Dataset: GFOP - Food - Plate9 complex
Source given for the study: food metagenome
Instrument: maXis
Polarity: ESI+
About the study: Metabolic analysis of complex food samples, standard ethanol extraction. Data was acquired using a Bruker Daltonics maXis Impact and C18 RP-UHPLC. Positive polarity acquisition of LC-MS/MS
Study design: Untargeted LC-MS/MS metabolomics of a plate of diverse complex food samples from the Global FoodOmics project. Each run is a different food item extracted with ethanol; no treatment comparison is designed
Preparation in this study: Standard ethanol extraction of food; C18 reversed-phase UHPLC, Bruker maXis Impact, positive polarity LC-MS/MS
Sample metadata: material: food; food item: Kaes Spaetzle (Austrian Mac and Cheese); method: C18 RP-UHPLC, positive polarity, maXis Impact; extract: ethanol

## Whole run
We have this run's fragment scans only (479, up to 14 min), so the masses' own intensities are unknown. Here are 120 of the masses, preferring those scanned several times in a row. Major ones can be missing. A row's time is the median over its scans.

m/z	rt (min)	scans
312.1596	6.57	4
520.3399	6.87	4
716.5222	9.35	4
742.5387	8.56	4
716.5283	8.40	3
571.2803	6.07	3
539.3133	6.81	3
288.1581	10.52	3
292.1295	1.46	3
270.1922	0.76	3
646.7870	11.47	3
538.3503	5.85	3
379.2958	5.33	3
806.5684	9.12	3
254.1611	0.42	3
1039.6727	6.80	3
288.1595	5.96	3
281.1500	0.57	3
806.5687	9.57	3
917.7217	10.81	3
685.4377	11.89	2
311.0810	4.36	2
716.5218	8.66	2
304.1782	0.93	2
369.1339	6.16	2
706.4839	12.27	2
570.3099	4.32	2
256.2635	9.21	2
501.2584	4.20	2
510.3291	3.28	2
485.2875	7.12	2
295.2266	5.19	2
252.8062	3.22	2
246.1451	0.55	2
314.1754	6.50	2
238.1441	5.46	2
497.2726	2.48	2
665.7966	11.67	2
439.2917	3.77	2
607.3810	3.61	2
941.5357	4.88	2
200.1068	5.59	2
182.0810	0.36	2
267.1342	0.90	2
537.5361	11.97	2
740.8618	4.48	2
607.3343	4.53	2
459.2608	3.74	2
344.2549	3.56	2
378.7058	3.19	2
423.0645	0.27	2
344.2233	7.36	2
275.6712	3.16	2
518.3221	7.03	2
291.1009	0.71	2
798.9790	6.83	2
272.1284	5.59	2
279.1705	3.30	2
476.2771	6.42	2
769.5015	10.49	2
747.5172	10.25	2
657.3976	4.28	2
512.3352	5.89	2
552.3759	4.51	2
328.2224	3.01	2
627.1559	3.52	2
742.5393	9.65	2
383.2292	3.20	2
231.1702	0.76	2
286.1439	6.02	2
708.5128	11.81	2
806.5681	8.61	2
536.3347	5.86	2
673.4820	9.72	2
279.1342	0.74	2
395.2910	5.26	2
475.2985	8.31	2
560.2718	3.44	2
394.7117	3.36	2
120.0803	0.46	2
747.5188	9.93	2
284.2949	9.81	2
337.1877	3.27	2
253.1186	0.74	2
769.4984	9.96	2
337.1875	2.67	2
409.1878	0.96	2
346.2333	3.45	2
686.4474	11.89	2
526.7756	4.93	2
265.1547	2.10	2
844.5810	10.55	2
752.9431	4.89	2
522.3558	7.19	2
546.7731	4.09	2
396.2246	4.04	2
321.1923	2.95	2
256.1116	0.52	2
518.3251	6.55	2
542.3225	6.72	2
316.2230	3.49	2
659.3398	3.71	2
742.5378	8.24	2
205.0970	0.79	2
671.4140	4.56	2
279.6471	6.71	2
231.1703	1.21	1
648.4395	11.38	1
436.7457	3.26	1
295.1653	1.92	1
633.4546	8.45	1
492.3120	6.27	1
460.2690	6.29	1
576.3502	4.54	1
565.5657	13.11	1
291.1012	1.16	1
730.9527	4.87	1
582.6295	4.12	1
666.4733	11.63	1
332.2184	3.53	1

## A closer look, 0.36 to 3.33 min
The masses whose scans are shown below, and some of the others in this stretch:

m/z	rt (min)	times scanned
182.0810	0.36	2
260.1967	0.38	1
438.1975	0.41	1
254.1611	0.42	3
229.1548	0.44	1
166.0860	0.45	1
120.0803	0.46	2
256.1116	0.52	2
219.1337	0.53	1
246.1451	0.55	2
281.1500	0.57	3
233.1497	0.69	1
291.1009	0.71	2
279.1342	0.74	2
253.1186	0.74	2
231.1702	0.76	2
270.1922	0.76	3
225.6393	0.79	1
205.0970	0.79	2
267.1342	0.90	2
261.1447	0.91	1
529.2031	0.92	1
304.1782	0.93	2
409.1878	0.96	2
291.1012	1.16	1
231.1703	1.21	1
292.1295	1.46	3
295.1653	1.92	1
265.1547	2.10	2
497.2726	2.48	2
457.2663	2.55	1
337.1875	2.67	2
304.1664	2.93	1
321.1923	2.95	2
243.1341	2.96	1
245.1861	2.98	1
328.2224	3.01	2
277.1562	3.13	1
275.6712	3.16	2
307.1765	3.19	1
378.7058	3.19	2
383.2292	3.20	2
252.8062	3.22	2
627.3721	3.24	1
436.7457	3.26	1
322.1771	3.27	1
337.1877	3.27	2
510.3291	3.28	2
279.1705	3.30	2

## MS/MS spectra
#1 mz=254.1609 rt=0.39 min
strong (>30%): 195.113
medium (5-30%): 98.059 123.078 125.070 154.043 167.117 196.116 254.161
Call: [M+H]+ of C11H19N5O2; a weak lead is Verpacamide A, NC(N)=NCCCC1NC(=O)C2CCCN2C1=O or something close to it. Confidence 0.68. Class: Carboxylic acids and derivatives.
Peak assignments: 98.059 C5H8NO+ | 125.070 C6H9N2O+ | 167.117 C9H15N2O+ | 195.113 C10H15N2O2+ | 254.161 precursor

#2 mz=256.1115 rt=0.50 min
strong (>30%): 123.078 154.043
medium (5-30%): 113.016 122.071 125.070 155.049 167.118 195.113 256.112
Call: Fragments with one fitting formula: 167.118 C9H15N2O+, 122.071 C6H8N3+. Formula candidates: C11H18N3O2S+ 0.50. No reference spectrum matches.

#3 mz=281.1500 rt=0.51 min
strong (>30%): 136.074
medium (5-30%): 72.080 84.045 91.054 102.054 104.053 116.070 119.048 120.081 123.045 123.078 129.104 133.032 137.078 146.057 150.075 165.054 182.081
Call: Ion formula C14H21N2O4+; adduct and structure open. This scan alone may not settle the call.

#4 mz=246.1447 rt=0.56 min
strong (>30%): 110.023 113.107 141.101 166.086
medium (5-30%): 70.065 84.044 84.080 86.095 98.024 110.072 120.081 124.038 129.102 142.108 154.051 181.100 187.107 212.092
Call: [M+H]+ of C10H19N3O4; a weak lead is Asn-Leu, CC(C)CC(NC(=O)C(N)CC(N)=O)C(=O)O or something close to it. Confidence 0.61. Class: Carboxylic acids and derivatives.
Peak assignments: 70.065 C4H8N+ | 84.044 C4H6NO+ | 84.080 C5H10N+ | 98.024 C4H4NO2+ | 110.023 C5H4NO2+ | 113.107 C6H13N2+ | 120.081 C8H10N+ | 124.038 C6H6NO2+ | 129.102 C6H13N2O+ | 141.101 C7H13N2O+ | 166.086 C9H12NO2+ | 187.107 C8H15N2O3+

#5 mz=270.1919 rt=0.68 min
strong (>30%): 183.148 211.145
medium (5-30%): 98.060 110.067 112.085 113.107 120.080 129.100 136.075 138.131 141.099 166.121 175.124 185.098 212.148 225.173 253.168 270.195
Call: [M+H]+ of C12H23N5O2; a weak lead is cyclo(L-Leu-Arg), CC(C)CC1NC(=O)C(CCCNC(=N)N)NC1=O or something close to it. Confidence 0.50.
Possible structures for C12H23N5O2 [M+H]+ (probability): cyclo(L-Leu-Arg), CC(C)CC1NC(=O)C(CCCNC(=N)N)NC1=O, p=0.36 | CCC(C)C1NC(=O)C(CCCNC(=N)N)NC1=O (in silico), p=0.08 | something else, p=0.56
Peak assignments: 98.060 C5H8NO+ | 113.107 C6H13N2+ | 120.080 C8H10N+ | 136.075 C8H10NO+ | 166.121 C8H14N4+• | 175.124 C11H15N2+ | 183.148 C10H19N2O+ | 211.145 C11H19N2O2+ | 270.195 precursor

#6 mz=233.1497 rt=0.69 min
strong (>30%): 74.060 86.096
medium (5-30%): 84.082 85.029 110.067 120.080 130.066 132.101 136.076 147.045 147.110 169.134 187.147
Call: [M+H]+ of C10H20N2O4; a weak lead is Threonylleucine, CC(C)CC(NC(=O)C(N)C(C)O)C(=O)O or something close to it. Confidence 0.63.
Possible structures for C10H20N2O4 [M+H]+ (probability): Threonylleucine, CC(C)CC(NC(=O)C(N)C(C)O)C(=O)O, p=0.49 | Thr-Ile, CCC(C)C(NC(=O)C(N)C(C)O)C(=O)O, p=0.07 | something else, p=0.44
Peak assignments: 74.060 C3H8NO+ | 84.082 C5H10N+ | 85.029 C4H5O2+ | 86.096 C5H12N+ | 120.080 C8H10N+ | 132.101 C6H14NO2+ | 136.076 C8H10NO+

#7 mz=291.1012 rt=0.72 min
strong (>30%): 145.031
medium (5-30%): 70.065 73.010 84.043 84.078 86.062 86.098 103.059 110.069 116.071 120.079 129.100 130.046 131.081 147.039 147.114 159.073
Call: Fragments with one fitting formula: 131.081 C5H11N2O2+, 116.071 C5H10NO2+, 70.065 C4H8N+. No formula scored well. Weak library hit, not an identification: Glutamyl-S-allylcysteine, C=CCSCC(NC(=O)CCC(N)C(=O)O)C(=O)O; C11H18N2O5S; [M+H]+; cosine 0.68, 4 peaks.

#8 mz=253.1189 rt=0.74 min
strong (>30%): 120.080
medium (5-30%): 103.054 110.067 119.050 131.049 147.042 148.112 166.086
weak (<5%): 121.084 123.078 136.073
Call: [M+H]+ of C12H16N2O4; a weak lead is Ser-phe, NC(CO)C(=O)NC(Cc1ccccc1)C(=O)O or something close to it. Confidence 0.64.
Possible structures for C12H16N2O4 [M+H]+ (probability): Ser-phe, NC(CO)C(=O)NC(Cc1ccccc1)C(=O)O, p=0.38 | H-Phe-Ser-OH, NC(Cc1ccccc1)C(=O)NC(CO)C(=O)O, p=0.03 | something else, p=0.59
Peak assignments: 103.054 C8H7+ | 120.080 C8H10N+ | 131.049 C9H7O+ | 148.112 C10H14N+ | 166.086 C9H12NO2+

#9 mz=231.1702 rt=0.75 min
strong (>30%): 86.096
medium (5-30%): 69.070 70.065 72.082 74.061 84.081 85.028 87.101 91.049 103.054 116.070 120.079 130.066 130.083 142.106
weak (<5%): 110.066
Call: [M+H]+ of C11H22N2O3; a weak lead is H-Ile-Val-OH, CCC(C)C(N)C(=O)NC(C(=O)O)C(C)C or something close to it. Confidence 0.57.
Possible structures for C11H22N2O3 [M+H]+ (probability): H-Ile-Val-OH, CCC(C)C(N)C(=O)NC(C(=O)O)C(C)C, p=0.11 | Leucylvaline, CC(C)CC(N)C(=O)NC(C(=O)O)C(C)C, p=0.09 | something else, p=0.80
Peak assignments: 69.070 C5H9+ | 70.065 C4H8N+ | 84.081 C5H10N+ | 85.028 C4H5O2+ | 86.096 C5H12N+ | 103.054 C8H7+ | 116.070 C5H10NO2+

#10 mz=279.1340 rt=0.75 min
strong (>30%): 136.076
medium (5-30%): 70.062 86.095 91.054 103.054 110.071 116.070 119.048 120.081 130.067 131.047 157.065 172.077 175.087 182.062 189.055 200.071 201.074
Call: Likely tyrosyl-proline, NC(Cc1ccc(O)cc1)C(=O)N1CCCC1C(=O)O or a close isomer (C14H18N2O4, [M+H]+). This scan alone may not settle the call. Confidence 0.74.
Peak assignments: 91.054 C7H7+ | 103.054 C8H7+ | 116.070 C5H10NO2+ | 119.048 C8H7O+ | 120.081 C8H10N+ | 136.076 C8H10NO+ | 157.065 C11H9O+ | 175.087 C10H11N2O+ | 189.055 C11H9O3+

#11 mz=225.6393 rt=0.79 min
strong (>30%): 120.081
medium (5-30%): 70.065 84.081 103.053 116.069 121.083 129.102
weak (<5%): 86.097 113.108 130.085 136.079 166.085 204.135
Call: No formula scored well. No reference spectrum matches.

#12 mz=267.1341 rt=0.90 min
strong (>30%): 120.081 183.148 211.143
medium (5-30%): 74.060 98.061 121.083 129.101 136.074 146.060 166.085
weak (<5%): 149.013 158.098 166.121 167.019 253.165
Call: Tentative composition C13H19N2O4+. This ion alone may not settle the call. Confidence 0.65.
Peak assignments: 74.060 C3H8NO+ | 120.081 C8H10N+ | 129.101 C6H13N2O+ | 136.074 C8H10NO+ | 146.060 C9H8NO+ | 166.085 C9H12NO2+ | 183.148 C10H19N2O+ | 211.143 C11H19N2O2+

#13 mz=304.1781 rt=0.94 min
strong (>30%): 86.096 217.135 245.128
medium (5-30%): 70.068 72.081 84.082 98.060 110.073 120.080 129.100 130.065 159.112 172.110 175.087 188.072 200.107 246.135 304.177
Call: Likely N=C(N)NCCCC1NC(=O)C(Cc2ccccc2)NC1=O or a close isomer (C15H21N5O2, [M+H]+). Confidence 0.72.
Peak assignments: 72.081 C4H10N+ | 86.096 C5H12N+ | 98.060 C5H8NO+ | 120.080 C8H10N+ | 130.065 C9H8N+ | 159.112 C7H15N2O2+ | 200.107 C13H14NO+ | 245.128 C14H17N2O2+ | 246.135 C12H16N5O+ | 304.177 precursor

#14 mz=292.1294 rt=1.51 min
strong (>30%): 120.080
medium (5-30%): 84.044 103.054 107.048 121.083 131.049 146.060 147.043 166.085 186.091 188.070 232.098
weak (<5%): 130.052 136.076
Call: Formula candidates: C14H18N3O4+ 0.77. The first would be C14H17N3O4 as [M+H]+. If C14H18N3O4+: peaks explained: 188.070 C11H10NO2+, 186.091 C12H12NO+, 166.085 C9H12NO2+, 147.043 C9H7O2+, 146.060 C9H8NO+, 136.076 C8H10NO+, 131.049 C9H7O+, 120.080 C8H10N+, 107.048 C7H7O+, 103.054 C8H7+, 84.044 C4H6NO+. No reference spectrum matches.

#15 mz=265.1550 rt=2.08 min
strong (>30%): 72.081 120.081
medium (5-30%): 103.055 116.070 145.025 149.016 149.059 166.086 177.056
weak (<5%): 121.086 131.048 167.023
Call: C14H21N2O3+; most likely C14H20N2O3 as [M+H]+. No structure assigned. Confidence 0.98.
Possible structures for C14H20N2O3 [M+H]+ (probability): Valylphenylalanine, CC(C)C(N)C(=O)NC(Cc1ccccc1)C(=O)O, p=0.10 | something else, p=0.90
Peak assignments: 72.081 C4H10N+ | 103.055 C8H7+ | 116.070 C5H10NO2+ | 120.081 C8H10N+ | 131.048 C9H7O+ | 149.059 C9H9O2+ | 166.086 C9H12NO2+

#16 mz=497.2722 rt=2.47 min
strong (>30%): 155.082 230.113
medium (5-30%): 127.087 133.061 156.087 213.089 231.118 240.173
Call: [M+H]+ of C22H36N6O7; a weak lead is CCC(C)C(NC(=O)C1CCCN1C(=O)CN)C(=O)N1CCCC1C(=O)NC(CC(N)=O)C(=O)O or something close to it. Confidence 0.52. Class: Polypeptides.
Peak assignments: 133.061 C4H9N2O3+ | 213.089 C12H11N3O+• | 230.113 C9H16N3O4+ | 240.173 C17H22N+

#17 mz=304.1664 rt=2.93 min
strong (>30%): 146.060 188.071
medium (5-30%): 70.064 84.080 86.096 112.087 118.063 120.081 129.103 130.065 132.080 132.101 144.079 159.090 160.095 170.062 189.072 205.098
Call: [M+H]+ of C16H21N3O3; a weak lead is Val-trp, CC(C)C(N)C(=O)NC(Cc1c[nH]c2ccccc12)C(=O)O or something close to it. Confidence 0.61. Class: Carboxylic acids and derivatives.
Peak assignments: 84.080 C5H10N+ | 86.096 C5H12N+ | 112.087 C5H10N3+ | 120.081 C8H10N+ | 129.103 C6H13N2O+ | 130.065 C9H8N+ | 132.080 C9H10N+ | 132.101 C6H14NO2+ | 146.060 C9H8NO+ | 159.090 C10H11N2+ | 188.071 C11H10NO2+

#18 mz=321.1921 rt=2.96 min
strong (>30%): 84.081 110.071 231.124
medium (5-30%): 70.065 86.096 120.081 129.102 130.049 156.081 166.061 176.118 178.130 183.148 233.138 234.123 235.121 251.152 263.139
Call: Tentative composition C16H25N4O3+. This ion alone may not settle the call. Confidence 0.82.
Peak assignments: 70.065 C4H8N+ | 84.081 C5H10N+ | 86.096 C5H12N+ | 110.071 C5H8N3+ | 120.081 C8H10N+ | 129.102 C6H13N2O+ | 130.049 C5H8NO3+ | 156.081 C11H10N+ | 166.061 C7H8N3O2+ | 176.118 C10H14N3+ | 183.148 C10H19N2O+ | 231.124 C12H15N4O+ | 233.138 C12H17N4O+ | 234.123 C12H16N3O2+ | 235.121 C13H17NO3+• | 251.152 C14H21NO3+• | 263.139 C14H19N2O3+

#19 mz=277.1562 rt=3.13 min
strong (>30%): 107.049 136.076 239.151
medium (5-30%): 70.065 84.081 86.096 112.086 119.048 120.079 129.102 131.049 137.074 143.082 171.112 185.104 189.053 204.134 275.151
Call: C15H21N2O3+; most likely C15H20N2O3 as [M+H]+. No structure assigned. Confidence 0.85.
Peak assignments: 70.065 C4H8N+ | 84.081 C5H10N+ | 86.096 C5H12N+ | 107.049 C7H7O+ | 129.102 C6H13N2O+ | 131.049 C9H7O+ | 136.076 C8H10NO+ | 143.082 C6H11N2O2+ | 171.112 C8H15N2O2+

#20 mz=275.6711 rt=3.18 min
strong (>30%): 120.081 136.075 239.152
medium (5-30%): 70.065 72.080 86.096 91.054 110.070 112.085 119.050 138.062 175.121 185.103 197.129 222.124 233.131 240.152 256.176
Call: Fragments with one fitting formula: 72.080 C4H10N+, 70.065 C4H8N+. Often a marker: 70.065 (proline immonium); isomers are possible. No formula scored well. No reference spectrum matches.

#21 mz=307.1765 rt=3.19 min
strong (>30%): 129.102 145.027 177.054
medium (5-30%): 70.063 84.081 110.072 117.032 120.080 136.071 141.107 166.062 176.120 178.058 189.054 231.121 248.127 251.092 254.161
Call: [M+H]+ of C15H22N4O3; best candidate, uncertain: Feruloyl agmatine, COc1cc(C=CC(=O)NCCCCNC(=N)N)ccc1O. Confidence 0.60.
Possible structures for C15H22N4O3 [M+H]+ (probability): Feruloyl agmatine, COc1cc(C=CC(=O)NCCCCNC(=N)N)ccc1O, p=0.60 | something else, p=0.40
Peak assignments: 84.081 C5H10N+ | 120.080 C8H10N+ | 129.102 C6H13N2O+ | 136.071 C3H10N3O3+ | 166.062 C7H8N3O2+ | 177.054 C10H9O3+ | 189.054 C11H9O3+ | 248.127 C14H18NO3+

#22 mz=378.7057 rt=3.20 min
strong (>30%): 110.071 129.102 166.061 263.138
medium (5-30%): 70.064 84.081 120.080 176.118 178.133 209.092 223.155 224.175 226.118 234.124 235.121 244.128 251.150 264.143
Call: Fragments with one fitting formula: 129.102 C6H13N2O+, 120.080 C8H10N+, 110.071 C5H8N3+, 84.081 C5H10N+, 70.064 C4H8N+. Often a marker: 120.080 (phenylalanine immonium), 110.071 (histidine immonium), 84.081 (lysine or pipecolate immonium); isomers are possible. No formula scored well. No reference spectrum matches.

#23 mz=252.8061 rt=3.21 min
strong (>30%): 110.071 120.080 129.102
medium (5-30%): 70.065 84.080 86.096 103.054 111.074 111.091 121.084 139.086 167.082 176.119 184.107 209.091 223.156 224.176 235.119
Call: No formula scored well. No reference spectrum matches.

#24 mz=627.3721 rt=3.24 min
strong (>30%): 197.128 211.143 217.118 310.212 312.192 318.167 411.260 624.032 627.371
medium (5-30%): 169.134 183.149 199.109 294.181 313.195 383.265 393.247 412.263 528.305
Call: [M+H]+ of C29H50N6O9; a weak lead is CCC(C)C(NC(=O)C1CCCN1C(=O)C(N)C(C)C)C(=O)NC(C(=O)N1CCCC1C(=O)NC(C(=O)O)C(C)O)C(C)O or something close to it. Confidence 0.52.
Possible structures for C29H50N6O9 [M+H]+ (probability): CCC(C)C(NC(=O)C1CCCN1C(=O)C(N)C(C)C)C(=O)NC(C(=O)N1CCCC1C(=O)NC(C(=O)O)C(C)O)C(C)O, p=0.26 | CC(C)CC(NC(=O)C1CCCN1C(=O)C(N)C(C)C)C(=O)NC(C(=O)N1CCCC1C(=O)NC(C(=O)O)C(C)O)C(C)O (in silico), p=0.06 | something else, p=0.68
Peak assignments: 169.134 C9H17N2O+ | 183.149 C10H19N2O+ | 197.128 C10H17N2O2+ | 211.143 C11H19N2O2+ | 217.118 C9H17N2O4+ | 294.181 C15H24N3O3+ | 310.212 C16H28N3O3+ | 312.192 C15H26N3O4+ | 383.265 C19H35N4O4+ | 411.260 C20H35N4O5+ | 627.371 precursor

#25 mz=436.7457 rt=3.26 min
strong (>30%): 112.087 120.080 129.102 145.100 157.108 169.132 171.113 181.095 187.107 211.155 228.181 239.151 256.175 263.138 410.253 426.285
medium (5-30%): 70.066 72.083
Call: Fragments with one fitting formula: 171.113 C8H15N2O2+, 157.108 C6H13N4O+, 129.102 C6H13N2O+, 120.080 C8H10N+, 112.087 C5H10N3+. Often a marker: 120.080 (phenylalanine immonium); isomers are possible. No formula scored well. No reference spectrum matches.

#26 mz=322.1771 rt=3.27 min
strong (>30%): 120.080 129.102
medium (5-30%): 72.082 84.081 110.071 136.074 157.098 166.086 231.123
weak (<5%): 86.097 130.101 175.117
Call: [M+H]+ of C16H23N3O4; a weak lead is Val-Gly-Phe, CC(C)C(N)C(=O)NCC(=O)NC(Cc1ccccc1)C(=O)O or something close to it. Confidence 0.65.
Peak assignments: 72.082 C4H10N+ | 84.081 C5H10N+ | 86.097 C5H12N+ | 110.071 C5H8N3+ | 120.080 C8H10N+ | 129.102 C6H13N2O+ | 166.086 C9H12NO2+

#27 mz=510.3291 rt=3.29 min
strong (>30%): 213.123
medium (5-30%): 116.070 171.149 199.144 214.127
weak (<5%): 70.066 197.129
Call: Likely CC(C)C(N)C(=O)NC(C(=O)NC(C(=O)N1CCCC1C(=O)N1CCCC1C(=O)O)C(C)C)C(C)C or a close isomer (C25H43N5O6, [M+H]+). Confidence 0.77.
Peak assignments: 116.070 C5H10NO2+ | 171.149 C9H19N2O+ | 199.144 C10H19N2O2+ | 213.123 C10H17N2O3+

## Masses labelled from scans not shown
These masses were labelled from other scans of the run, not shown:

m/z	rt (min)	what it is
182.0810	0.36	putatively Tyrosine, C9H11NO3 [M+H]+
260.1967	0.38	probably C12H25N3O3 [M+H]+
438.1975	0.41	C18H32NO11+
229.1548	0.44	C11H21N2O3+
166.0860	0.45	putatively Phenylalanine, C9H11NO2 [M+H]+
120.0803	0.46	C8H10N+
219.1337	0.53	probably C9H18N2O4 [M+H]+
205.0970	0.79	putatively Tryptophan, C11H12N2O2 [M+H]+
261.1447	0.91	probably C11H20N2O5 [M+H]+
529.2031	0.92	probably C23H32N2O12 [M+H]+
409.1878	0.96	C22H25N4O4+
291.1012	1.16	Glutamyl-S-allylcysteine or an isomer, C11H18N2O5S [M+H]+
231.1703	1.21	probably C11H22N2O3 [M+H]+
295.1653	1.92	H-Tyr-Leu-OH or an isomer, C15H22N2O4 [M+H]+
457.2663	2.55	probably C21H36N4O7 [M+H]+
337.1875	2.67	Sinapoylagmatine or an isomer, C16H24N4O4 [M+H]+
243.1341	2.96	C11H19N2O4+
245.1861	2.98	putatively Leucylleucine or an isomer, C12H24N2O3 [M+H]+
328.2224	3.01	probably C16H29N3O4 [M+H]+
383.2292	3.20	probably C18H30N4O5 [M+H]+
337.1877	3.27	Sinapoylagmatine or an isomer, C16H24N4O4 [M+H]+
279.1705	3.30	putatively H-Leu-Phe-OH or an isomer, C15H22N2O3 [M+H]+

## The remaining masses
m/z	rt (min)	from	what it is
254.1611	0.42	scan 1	tentatively Verpacamide A or an isomer, C11H19N5O2 [M+H]+
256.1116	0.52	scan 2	unknown
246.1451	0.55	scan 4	tentatively Asn-Leu or an isomer, C10H19N3O4 [M+H]+
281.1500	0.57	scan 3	probably C14H21N2O4+
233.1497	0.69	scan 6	tentatively Threonylleucine or an isomer, C10H20N2O4 [M+H]+
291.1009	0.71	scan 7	unknown
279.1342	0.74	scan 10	likely tyrosyl-proline or an isomer, C14H18N2O4 [M+H]+
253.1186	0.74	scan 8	tentatively Ser-phe or an isomer, C12H16N2O4 [M+H]+
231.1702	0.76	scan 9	tentatively H-Ile-Val-OH or an isomer, C11H22N2O3 [M+H]+
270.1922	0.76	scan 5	tentatively cyclo(L-Leu-Arg) or an isomer, C12H23N5O2 [M+H]+
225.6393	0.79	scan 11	unknown
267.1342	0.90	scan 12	tentatively C13H19N2O4+
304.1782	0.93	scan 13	likely N=C(N)NCCCC1NC(=O)C(Cc2ccccc2)NC1=O or an isomer, C15H21N5O2 [M+H]+
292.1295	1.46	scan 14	unknown
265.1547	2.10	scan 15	probably C14H20N2O3 [M+H]+
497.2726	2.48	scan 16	tentatively CCC(C)C(NC(=O)C1CCCN1C(=O)CN)C(=O)N1CCCC1C(=O)NC(CC(N)=O)C(=O)O or an isomer, C22H36N6O7 [M+H]+
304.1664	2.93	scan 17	tentatively Val-trp or an isomer, C16H21N3O3 [M+H]+
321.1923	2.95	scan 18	tentatively C16H25N4O3+
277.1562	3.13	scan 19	probably C15H20N2O3 [M+H]+
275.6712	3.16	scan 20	unknown
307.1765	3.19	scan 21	tentatively Feruloyl agmatine, C15H22N4O3 [M+H]+
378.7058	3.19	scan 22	unknown
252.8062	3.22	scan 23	unknown
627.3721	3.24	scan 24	tentatively CCC(C)C(NC(=O)C1CCCN1C(=O)C(N)C(C)C)C(=O)NC(C(=O)N1CCCC1C(=O)NC(C(=O)O)C(C)O)C(C)O or an isomer, C29H50N6O9 [M+H]+
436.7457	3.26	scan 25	unknown
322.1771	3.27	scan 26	tentatively Val-Gly-Phe or an isomer, C16H23N3O4 [M+H]+
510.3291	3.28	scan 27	likely CC(C)C(N)C(=O)NC(C(=O)NC(C(=O)N1CCCC1C(=O)N1CCCC1C(=O)O)C(C)C)C(C)C or an isomer, C25H43N5O6 [M+H]+